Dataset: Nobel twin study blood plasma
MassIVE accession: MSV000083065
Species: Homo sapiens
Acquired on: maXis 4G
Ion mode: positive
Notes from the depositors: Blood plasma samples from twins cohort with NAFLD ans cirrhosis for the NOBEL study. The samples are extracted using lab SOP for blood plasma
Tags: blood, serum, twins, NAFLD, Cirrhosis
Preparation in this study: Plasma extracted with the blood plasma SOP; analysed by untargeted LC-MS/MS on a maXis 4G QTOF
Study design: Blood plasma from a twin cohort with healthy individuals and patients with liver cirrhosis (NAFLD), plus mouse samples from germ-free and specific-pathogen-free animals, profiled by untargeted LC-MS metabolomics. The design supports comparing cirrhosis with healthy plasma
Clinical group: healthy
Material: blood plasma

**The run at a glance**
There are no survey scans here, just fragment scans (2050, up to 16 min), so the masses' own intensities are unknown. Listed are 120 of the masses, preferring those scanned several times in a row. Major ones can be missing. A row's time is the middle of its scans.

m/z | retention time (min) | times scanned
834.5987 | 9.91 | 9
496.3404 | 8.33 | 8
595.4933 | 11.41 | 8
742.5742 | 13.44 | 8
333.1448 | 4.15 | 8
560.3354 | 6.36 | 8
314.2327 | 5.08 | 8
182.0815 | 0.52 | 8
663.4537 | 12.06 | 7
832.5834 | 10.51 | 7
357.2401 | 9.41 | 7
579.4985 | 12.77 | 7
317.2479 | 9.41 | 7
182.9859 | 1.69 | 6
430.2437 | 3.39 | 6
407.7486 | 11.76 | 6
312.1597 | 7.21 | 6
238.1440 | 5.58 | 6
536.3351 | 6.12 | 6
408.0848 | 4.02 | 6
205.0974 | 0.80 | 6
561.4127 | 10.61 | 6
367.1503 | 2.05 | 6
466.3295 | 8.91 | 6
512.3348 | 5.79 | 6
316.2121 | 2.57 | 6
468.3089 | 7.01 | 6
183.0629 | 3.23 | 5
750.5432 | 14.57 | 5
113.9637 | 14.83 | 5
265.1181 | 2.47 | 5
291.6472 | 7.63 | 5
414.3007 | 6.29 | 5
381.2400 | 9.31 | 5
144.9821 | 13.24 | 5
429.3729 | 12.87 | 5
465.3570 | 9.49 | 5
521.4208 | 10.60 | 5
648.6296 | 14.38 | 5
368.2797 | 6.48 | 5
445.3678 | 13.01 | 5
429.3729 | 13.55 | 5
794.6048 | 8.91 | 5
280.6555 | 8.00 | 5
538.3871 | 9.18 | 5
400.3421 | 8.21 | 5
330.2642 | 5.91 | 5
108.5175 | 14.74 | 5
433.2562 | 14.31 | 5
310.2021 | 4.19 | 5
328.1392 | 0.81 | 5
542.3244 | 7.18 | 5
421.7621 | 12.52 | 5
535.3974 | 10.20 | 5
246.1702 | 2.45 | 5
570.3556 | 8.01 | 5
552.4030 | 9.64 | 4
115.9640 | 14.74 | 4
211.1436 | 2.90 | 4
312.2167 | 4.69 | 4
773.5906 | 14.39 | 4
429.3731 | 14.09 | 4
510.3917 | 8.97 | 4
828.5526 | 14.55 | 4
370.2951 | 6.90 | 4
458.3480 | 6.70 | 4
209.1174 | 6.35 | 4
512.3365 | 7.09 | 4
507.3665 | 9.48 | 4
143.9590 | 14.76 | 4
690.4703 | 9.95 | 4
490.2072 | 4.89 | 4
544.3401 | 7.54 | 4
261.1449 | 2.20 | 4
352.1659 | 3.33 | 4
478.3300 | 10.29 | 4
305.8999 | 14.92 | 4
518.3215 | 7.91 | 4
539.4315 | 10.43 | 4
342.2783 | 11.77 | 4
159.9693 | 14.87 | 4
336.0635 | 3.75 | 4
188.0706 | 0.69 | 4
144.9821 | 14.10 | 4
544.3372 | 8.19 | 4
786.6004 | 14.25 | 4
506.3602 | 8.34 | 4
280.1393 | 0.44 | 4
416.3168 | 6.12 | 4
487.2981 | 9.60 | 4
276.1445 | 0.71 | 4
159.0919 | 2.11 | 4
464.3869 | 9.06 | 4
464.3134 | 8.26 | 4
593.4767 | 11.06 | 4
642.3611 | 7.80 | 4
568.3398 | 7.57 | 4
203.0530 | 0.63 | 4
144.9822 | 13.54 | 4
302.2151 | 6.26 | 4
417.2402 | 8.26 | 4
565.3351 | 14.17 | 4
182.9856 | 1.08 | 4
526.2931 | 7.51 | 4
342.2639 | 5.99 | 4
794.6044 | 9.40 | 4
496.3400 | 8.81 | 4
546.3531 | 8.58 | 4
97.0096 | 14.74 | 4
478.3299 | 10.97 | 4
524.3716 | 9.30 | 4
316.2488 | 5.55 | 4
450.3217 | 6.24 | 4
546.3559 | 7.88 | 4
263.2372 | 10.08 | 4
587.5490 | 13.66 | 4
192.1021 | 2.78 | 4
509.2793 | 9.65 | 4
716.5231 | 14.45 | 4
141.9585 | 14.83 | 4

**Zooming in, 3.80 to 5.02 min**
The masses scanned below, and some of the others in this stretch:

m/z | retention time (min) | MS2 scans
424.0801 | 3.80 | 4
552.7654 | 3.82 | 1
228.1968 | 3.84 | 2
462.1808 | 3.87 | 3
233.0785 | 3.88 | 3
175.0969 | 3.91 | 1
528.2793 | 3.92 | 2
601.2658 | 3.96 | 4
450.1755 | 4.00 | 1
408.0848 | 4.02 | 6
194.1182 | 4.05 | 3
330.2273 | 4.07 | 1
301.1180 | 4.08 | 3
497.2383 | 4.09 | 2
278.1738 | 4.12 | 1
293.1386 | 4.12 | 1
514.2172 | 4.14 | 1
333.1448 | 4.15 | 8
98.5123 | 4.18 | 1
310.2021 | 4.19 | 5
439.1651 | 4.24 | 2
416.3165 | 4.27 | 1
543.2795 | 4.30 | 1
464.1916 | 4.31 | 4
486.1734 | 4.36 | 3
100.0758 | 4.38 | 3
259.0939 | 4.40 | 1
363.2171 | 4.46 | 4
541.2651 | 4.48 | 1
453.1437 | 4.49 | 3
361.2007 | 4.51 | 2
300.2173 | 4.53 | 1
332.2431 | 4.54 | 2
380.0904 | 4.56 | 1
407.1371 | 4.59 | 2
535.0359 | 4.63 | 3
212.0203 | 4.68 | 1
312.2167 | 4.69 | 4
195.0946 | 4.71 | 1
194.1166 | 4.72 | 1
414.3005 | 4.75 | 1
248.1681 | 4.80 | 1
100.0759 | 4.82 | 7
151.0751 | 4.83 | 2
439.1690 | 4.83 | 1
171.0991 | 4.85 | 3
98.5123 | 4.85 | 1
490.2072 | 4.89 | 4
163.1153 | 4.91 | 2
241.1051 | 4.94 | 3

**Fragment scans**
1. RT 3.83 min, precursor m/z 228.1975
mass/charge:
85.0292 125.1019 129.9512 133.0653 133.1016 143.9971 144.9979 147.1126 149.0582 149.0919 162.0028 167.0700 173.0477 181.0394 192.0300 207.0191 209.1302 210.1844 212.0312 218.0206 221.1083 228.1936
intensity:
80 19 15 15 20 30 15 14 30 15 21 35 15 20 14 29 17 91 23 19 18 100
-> No confident formula. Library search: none.

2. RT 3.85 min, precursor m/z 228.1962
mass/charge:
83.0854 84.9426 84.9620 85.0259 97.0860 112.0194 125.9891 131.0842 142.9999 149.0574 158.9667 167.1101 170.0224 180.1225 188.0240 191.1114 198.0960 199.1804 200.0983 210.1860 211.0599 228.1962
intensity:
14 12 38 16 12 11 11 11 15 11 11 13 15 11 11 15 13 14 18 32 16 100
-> Tentative composition C13H26NO2+. Much of the strong signal is not assigned to this ion.

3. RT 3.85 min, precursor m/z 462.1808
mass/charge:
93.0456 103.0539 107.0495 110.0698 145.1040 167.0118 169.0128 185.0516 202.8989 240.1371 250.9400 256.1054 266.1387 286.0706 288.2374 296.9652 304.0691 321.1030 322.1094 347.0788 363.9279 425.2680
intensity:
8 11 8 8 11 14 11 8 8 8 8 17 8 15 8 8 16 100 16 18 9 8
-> Likely formula C21H27N5O5S ([M+H]+, ion C21H28N5O5S+). (p = 0.74).
Assigned peaks:
93.0456: C5H5N2+
103.0539: C8H7+
107.0495: C7H7O+
145.1040: C8H17S+
169.0128: C7H5O5+
256.1054: C11H16N2O5+•
266.1387: C14H20NO4+
286.0706: C15H12NO5+
321.1030: C16H19NO4S+•
Structure candidates for C21H27N5O5S [M+H]+, most likely first:
4-trans-Hydroxyglipizide, Cc1cnc(C(=O)NCCc2ccc(S(=O)(=O)NC(=O)NC3CCC(O)CC3)cc2)cn1 0.21
3-cis-Hydroxyglipizide, Cc1cnc(C(=O)NCCc2ccc(S(=O)(=O)NC(=O)NC3CCCC(O)C3)cc2)cn1 0.15
Cc1cnc(C(=O)NCCc2ccc(S(=O)(=O)NC(=O)NC3CCCCC3O)cc2)cn1 (in silico) 0.04
other 0.60

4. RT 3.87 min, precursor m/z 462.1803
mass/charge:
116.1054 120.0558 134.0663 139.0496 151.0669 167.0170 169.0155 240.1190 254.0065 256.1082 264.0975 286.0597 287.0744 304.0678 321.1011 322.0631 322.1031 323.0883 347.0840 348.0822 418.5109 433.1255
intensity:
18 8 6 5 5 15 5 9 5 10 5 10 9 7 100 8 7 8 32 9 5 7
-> Likely formula C21H27N5O5S ([M+H]+, ion C21H28N5O5S+). (p = 0.80).
Assigned peaks:
120.0558: C6H6N3+
139.0496: C6H7N2O2+
264.0975: C12H14N3O4+
286.0597: C9H12N5O4S+
287.0744: C16H15O3S+
304.0678: C12H10N5O5+
321.1011: C14H17N4O3S+
347.0840: C20H15N2O2S+
Structure candidates for C21H27N5O5S [M+H]+, most likely first:
4-trans-Hydroxyglipizide, Cc1cnc(C(=O)NCCc2ccc(S(=O)(=O)NC(=O)NC3CCC(O)CC3)cc2)cn1 0.22
3-cis-Hydroxyglipizide, Cc1cnc(C(=O)NCCc2ccc(S(=O)(=O)NC(=O)NC3CCCC(O)C3)cc2)cn1 0.15
Cc1cncc(C(=O)NCCc2ccc(S(=O)(=O)NC(=O)NC3CCC(O)CC3)cc2)n1 (in silico) 0.04
other 0.59

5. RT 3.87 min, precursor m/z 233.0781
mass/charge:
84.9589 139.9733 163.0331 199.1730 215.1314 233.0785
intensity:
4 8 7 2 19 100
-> Tentative composition C11H14NaO4+. This ion alone may not settle the call.

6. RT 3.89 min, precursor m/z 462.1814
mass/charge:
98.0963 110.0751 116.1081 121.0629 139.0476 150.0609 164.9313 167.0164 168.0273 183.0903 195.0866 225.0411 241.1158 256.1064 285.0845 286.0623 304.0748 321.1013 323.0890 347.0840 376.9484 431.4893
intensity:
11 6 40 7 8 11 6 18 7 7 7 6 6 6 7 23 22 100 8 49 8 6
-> Likely formula C21H27N5O5S ([M+H]+, ion C21H28N5O5S+). (p = 0.74).
Assigned peaks:
98.0963: C6H12N+
167.0164: C8H7O2S+
183.0903: C4H15N4O2S+
195.0866: C8H11N4O2+
256.1064: C6H18N5O4S+
286.0623: C11H14N2O5S+•
304.0748: C14H14N3O3S+
321.1013: C14H17N4O3S+
347.0840: C20H15N2O2S+
Structure candidates for C21H27N5O5S [M+H]+, most likely first:
4-trans-Hydroxyglipizide, Cc1cnc(C(=O)NCCc2ccc(S(=O)(=O)NC(=O)NC3CCC(O)CC3)cc2)cn1 0.32
3-cis-Hydroxyglipizide, Cc1cnc(C(=O)NCCc2ccc(S(=O)(=O)NC(=O)NC3CCCC(O)C3)cc2)cn1 0.12
Cc1cncc(C(=O)NCCc2ccc(S(=O)(=O)NC(=O)NC3CCC(O)CC3)cc2)n1 (in silico) 0.04
other 0.52

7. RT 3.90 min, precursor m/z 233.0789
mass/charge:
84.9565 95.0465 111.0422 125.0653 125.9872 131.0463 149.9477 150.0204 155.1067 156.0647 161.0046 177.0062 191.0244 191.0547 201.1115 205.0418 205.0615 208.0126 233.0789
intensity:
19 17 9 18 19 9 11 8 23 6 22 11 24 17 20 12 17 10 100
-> Tentative composition C11H14NaO4+. This ion alone may not settle the call. Much of the strong signal is not assigned to this ion.

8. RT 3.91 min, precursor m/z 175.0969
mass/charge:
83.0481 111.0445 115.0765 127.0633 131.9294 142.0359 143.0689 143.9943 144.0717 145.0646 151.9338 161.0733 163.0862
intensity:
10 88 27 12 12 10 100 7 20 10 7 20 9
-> Composition C8H15O4+; not identified further. This scan alone may not settle the call.

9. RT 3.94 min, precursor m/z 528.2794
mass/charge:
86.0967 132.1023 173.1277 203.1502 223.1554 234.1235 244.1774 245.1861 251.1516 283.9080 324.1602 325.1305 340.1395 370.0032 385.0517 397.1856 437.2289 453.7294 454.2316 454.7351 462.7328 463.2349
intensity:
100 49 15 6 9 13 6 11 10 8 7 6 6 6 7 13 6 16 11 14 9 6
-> Low-mass fragments fit 132.1023 C6H14NO2+, 86.0967 C5H12N+. No confident formula. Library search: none.

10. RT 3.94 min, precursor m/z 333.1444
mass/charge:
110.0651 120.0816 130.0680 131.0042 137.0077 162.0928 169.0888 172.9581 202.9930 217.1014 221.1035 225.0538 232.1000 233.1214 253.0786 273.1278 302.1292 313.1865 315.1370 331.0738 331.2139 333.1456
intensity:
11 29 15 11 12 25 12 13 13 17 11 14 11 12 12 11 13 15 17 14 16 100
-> Tentative composition C17H21N2O5+. This scan alone may not settle the call.

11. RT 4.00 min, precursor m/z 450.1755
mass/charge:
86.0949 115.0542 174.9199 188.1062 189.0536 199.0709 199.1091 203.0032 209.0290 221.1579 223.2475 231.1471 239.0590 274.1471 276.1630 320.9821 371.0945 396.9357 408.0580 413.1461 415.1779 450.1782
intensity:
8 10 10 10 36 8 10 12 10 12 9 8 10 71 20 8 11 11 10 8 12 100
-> Low-mass fragments fit 115.0542 C9H7+. No confident formula. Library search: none.

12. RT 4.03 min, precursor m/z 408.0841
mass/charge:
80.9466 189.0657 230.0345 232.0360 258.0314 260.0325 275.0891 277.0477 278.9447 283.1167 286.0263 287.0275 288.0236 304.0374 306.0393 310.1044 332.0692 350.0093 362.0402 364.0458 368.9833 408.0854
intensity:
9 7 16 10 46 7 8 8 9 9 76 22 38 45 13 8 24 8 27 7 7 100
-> [M+H]+ of C19H18ClNO7, probably CCOC(=O)c1c(COCC(=O)O)nc(C)c(C(=O)O)c1-c1ccccc1Cl. (p = 0.70).
Assigned peaks:
230.0345: C10H11ClO4+•
232.0360: C12H8O5+•
258.0314: C14H9ClNO2+
260.0325: C10H11ClNO5+
277.0477: C11H14ClO6+
286.0263: C15H9ClNO3+
304.0374: C15H11ClNO4+
332.0692: C17H15ClNO4+ from *Cc1nc(C)c(C(=O)O)c(-c2ccccc2Cl)c1C(=O)OCC
408.0854: precursor
Structure candidates for C19H18ClNO7 [M+H]+, most likely first:
CCOC(=O)c1c(COCC(=O)O)nc(C)c(C(=O)O)c1-c1ccccc1Cl 0.70
other 0.30

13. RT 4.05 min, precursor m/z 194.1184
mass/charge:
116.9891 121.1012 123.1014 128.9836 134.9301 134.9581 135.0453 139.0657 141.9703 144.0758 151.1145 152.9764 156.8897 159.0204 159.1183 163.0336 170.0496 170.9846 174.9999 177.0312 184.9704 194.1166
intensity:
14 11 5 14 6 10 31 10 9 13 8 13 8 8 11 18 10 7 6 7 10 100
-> Tentative composition C11H16NO2+. This scan alone may not settle the call.

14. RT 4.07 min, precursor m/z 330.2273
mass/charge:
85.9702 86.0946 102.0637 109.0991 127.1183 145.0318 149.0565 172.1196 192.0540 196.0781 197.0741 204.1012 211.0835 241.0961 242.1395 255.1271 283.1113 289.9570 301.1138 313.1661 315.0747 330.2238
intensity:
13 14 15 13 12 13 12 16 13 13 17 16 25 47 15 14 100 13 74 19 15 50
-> Tentative composition C17H32NO5+. This scan alone may not settle the call. Much of the strong signal is not assigned to this ion.

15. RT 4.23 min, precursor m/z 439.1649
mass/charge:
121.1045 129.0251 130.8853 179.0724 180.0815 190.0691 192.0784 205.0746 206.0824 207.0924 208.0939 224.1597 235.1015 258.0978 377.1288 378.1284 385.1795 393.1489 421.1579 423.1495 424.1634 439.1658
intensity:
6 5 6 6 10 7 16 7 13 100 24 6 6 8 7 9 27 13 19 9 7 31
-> Tentatively CC(O)CCc1nc(Cl)c(CO)n1Cc1ccc(-c2ccccc2-c2nn[nH]n2)cc1 or a related isomer (C22H23ClN6O2, [M+H]+). This scan alone may not settle the call. (p = 0.51).
Assigned peaks:
180.0815: C13H10N+
192.0784: C8H15ClNO2+
205.0746: C8H14ClN2O2+
258.0978: C12H12N5O2+
439.1658: precursor
Structure candidates for C22H23ClN6O2 [M+H]+, most likely first:
CC(O)CCc1nc(Cl)c(CO)n1Cc1ccc(-c2ccccc2-c2nn[nH]n2)cc1 0.33
CCCC(O)c1nc(Cl)c(CO)n1Cc1ccc(-c2ccccc2-c2nn[nH]n2)cc1 0.05
other 0.62

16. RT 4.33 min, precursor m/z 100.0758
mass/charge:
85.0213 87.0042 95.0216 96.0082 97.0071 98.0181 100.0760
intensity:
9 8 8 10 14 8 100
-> Tentative composition C5H10NO+.

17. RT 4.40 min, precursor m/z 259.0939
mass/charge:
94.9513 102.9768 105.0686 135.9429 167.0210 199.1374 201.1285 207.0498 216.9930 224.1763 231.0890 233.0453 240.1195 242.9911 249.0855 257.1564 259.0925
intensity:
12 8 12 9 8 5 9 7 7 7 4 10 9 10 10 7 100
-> Tentative composition C13H16NaO4+. This ion alone may not settle the call.

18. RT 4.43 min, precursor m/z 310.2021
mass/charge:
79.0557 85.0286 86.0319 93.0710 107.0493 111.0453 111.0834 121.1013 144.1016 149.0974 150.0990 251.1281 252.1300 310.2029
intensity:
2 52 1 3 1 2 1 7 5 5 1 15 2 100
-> Level 3: CAR 10:3 | C17H27NO4 | [M+H]+. Double-bond position and branching are not determined.
Assigned peaks:
85.0286: C4H5O2+
121.1013: C9H13+
144.1016: C7H14NO2+
251.1281: C14H19O4+ (loss of C3H9N)
310.2029: precursor

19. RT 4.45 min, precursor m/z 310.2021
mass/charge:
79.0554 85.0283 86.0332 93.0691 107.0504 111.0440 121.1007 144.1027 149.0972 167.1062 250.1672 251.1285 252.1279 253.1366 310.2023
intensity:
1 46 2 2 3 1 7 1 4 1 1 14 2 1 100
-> Fragments are those of a acylcarnitine. Mass fits CAR 10:3, C17H27NO4, as [M+H]+.
Assigned peaks:
85.0283: C4H5O2+
93.0691: C7H9+
121.1007: C9H13+
251.1285: C14H19O4+ (loss of C3H9N)
310.2023: precursor

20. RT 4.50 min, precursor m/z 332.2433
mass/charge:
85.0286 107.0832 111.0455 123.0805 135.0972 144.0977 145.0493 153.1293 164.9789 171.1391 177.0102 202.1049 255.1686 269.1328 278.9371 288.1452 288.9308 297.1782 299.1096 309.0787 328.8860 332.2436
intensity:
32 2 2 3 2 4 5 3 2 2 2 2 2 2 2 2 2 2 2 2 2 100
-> Composition C17H34NO5+; not identified further. (p = 0.98). Class: Fatty Acyls.
Assigned peaks:
85.0286: C4H5O2+
123.0805: C8H11O+
145.0493: C6H9O4+
332.2436: precursor

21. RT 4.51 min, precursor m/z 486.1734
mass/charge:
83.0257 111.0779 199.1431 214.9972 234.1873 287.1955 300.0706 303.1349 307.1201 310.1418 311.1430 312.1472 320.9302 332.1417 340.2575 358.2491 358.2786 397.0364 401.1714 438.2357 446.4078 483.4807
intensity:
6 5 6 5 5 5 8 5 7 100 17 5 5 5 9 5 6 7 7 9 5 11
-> Tentative composition C23H29NNaO9+. (p = 0.55).
Assigned peaks:
111.0779: C5H12NaO+
300.0706: C12H14NO8+
303.1349: C19H20NaO2+
310.1418: C17H21NNaO3+

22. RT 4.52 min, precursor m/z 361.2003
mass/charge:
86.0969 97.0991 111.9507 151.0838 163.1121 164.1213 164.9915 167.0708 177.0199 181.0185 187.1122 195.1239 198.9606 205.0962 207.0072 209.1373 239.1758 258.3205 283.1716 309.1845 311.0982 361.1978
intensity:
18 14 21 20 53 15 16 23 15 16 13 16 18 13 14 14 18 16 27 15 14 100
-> Low-mass fragments fit 163.1121 C11H15O+, 86.0969 C5H12N+. No confident formula. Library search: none.

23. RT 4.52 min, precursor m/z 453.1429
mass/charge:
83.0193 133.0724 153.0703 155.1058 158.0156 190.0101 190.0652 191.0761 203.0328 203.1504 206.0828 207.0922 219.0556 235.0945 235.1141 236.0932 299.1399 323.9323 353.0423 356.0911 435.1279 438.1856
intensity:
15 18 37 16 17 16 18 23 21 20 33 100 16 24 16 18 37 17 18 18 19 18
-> Likely formula C22H21ClN6O3 ([M+H]+, ion C22H22ClN6O3+). (p = 0.74).
Assigned peaks:
153.0703: C12H9+
155.1058: C9H15O2+
190.0652: C14H8N+
203.0328: C6H8ClN4O2+
206.0828: C14H10N2+•
207.0922: C14H11N2+
236.0932: C13H10N5+
299.1399: C17H19N2O3+
353.0423: C17H10ClN4O3+
356.0911: C17H15ClN5O2+ (loss of C5H7NO)

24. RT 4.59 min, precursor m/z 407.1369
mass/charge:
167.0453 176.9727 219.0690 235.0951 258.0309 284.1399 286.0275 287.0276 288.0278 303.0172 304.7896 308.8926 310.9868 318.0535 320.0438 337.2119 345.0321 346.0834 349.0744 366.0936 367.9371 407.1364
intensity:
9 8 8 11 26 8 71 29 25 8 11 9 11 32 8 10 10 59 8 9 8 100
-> Tentative composition C20H24ClN2O5+.

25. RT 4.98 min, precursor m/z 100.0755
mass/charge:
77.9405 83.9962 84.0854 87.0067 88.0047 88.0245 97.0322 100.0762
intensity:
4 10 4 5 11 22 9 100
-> Tentative composition C5H10NO+. This scan alone may not settle the call.

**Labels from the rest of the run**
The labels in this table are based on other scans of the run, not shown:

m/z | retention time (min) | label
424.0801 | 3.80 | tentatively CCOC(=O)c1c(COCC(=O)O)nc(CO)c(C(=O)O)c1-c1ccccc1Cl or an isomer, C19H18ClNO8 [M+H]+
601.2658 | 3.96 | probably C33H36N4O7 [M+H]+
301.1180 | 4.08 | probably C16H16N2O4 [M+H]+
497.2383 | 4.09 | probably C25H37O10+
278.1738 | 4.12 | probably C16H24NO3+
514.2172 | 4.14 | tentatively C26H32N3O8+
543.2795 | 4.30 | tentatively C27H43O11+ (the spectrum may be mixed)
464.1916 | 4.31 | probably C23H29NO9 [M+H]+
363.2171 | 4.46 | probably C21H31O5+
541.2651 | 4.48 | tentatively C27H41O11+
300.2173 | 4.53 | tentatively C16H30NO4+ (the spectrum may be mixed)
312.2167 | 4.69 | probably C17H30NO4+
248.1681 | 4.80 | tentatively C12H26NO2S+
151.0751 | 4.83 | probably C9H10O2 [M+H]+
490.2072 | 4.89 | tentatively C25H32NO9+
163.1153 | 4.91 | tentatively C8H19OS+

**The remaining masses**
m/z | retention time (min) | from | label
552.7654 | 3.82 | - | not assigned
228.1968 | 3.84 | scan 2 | tentatively C13H26NO2+ (the spectrum may be mixed)
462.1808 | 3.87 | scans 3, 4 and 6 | probably C21H27N5O5S [M+H]+
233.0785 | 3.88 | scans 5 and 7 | tentatively C11H14NaO4+
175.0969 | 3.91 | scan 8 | probably C8H15O4+
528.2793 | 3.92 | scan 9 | not assigned
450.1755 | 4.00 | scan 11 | not assigned
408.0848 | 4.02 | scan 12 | likely CCOC(=O)c1c(COCC(=O)O)nc(C)c(C(=O)O)c1-c1ccccc1Cl, C19H18ClNO7 [M+H]+
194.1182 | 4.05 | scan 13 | tentatively C11H16NO2+
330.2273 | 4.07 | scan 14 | tentatively C17H32NO5+ (the spectrum may be mixed)
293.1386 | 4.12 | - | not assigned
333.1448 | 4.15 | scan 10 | tentatively C17H21N2O5+
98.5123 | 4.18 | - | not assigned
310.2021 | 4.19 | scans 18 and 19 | CAR 10:3, C17H27NO4 [M+H]+
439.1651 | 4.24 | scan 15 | tentatively CC(O)CCc1nc(Cl)c(CO)n1Cc1ccc(-c2ccccc2-c2nn[nH]n2)cc1 or an isomer, C22H23ClN6O2 [M+H]+
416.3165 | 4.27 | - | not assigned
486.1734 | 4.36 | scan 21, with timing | probably [M+Na]+ of the molecule that gives 464.1916 (C23H29NO9)
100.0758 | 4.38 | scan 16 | tentatively C5H10NO+
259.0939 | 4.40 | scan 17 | tentatively C13H16NaO4+
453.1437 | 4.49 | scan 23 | probably C22H21ClN6O3 [M+H]+
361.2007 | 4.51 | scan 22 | not assigned
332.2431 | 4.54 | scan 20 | C17H34NO5+
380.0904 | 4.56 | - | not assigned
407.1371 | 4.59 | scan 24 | tentatively C20H24ClN2O5+
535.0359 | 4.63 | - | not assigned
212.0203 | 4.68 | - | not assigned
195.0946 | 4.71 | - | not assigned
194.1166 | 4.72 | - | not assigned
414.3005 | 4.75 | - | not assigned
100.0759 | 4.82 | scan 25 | tentatively C5H10NO+
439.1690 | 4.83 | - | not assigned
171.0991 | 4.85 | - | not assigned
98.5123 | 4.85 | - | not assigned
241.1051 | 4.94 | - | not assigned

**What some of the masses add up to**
- At 4.31 min, 2 masses probably come from one molecule, C23H29NO9: 464.1916 [M+H]+ and 486.1734 [M+Na]+.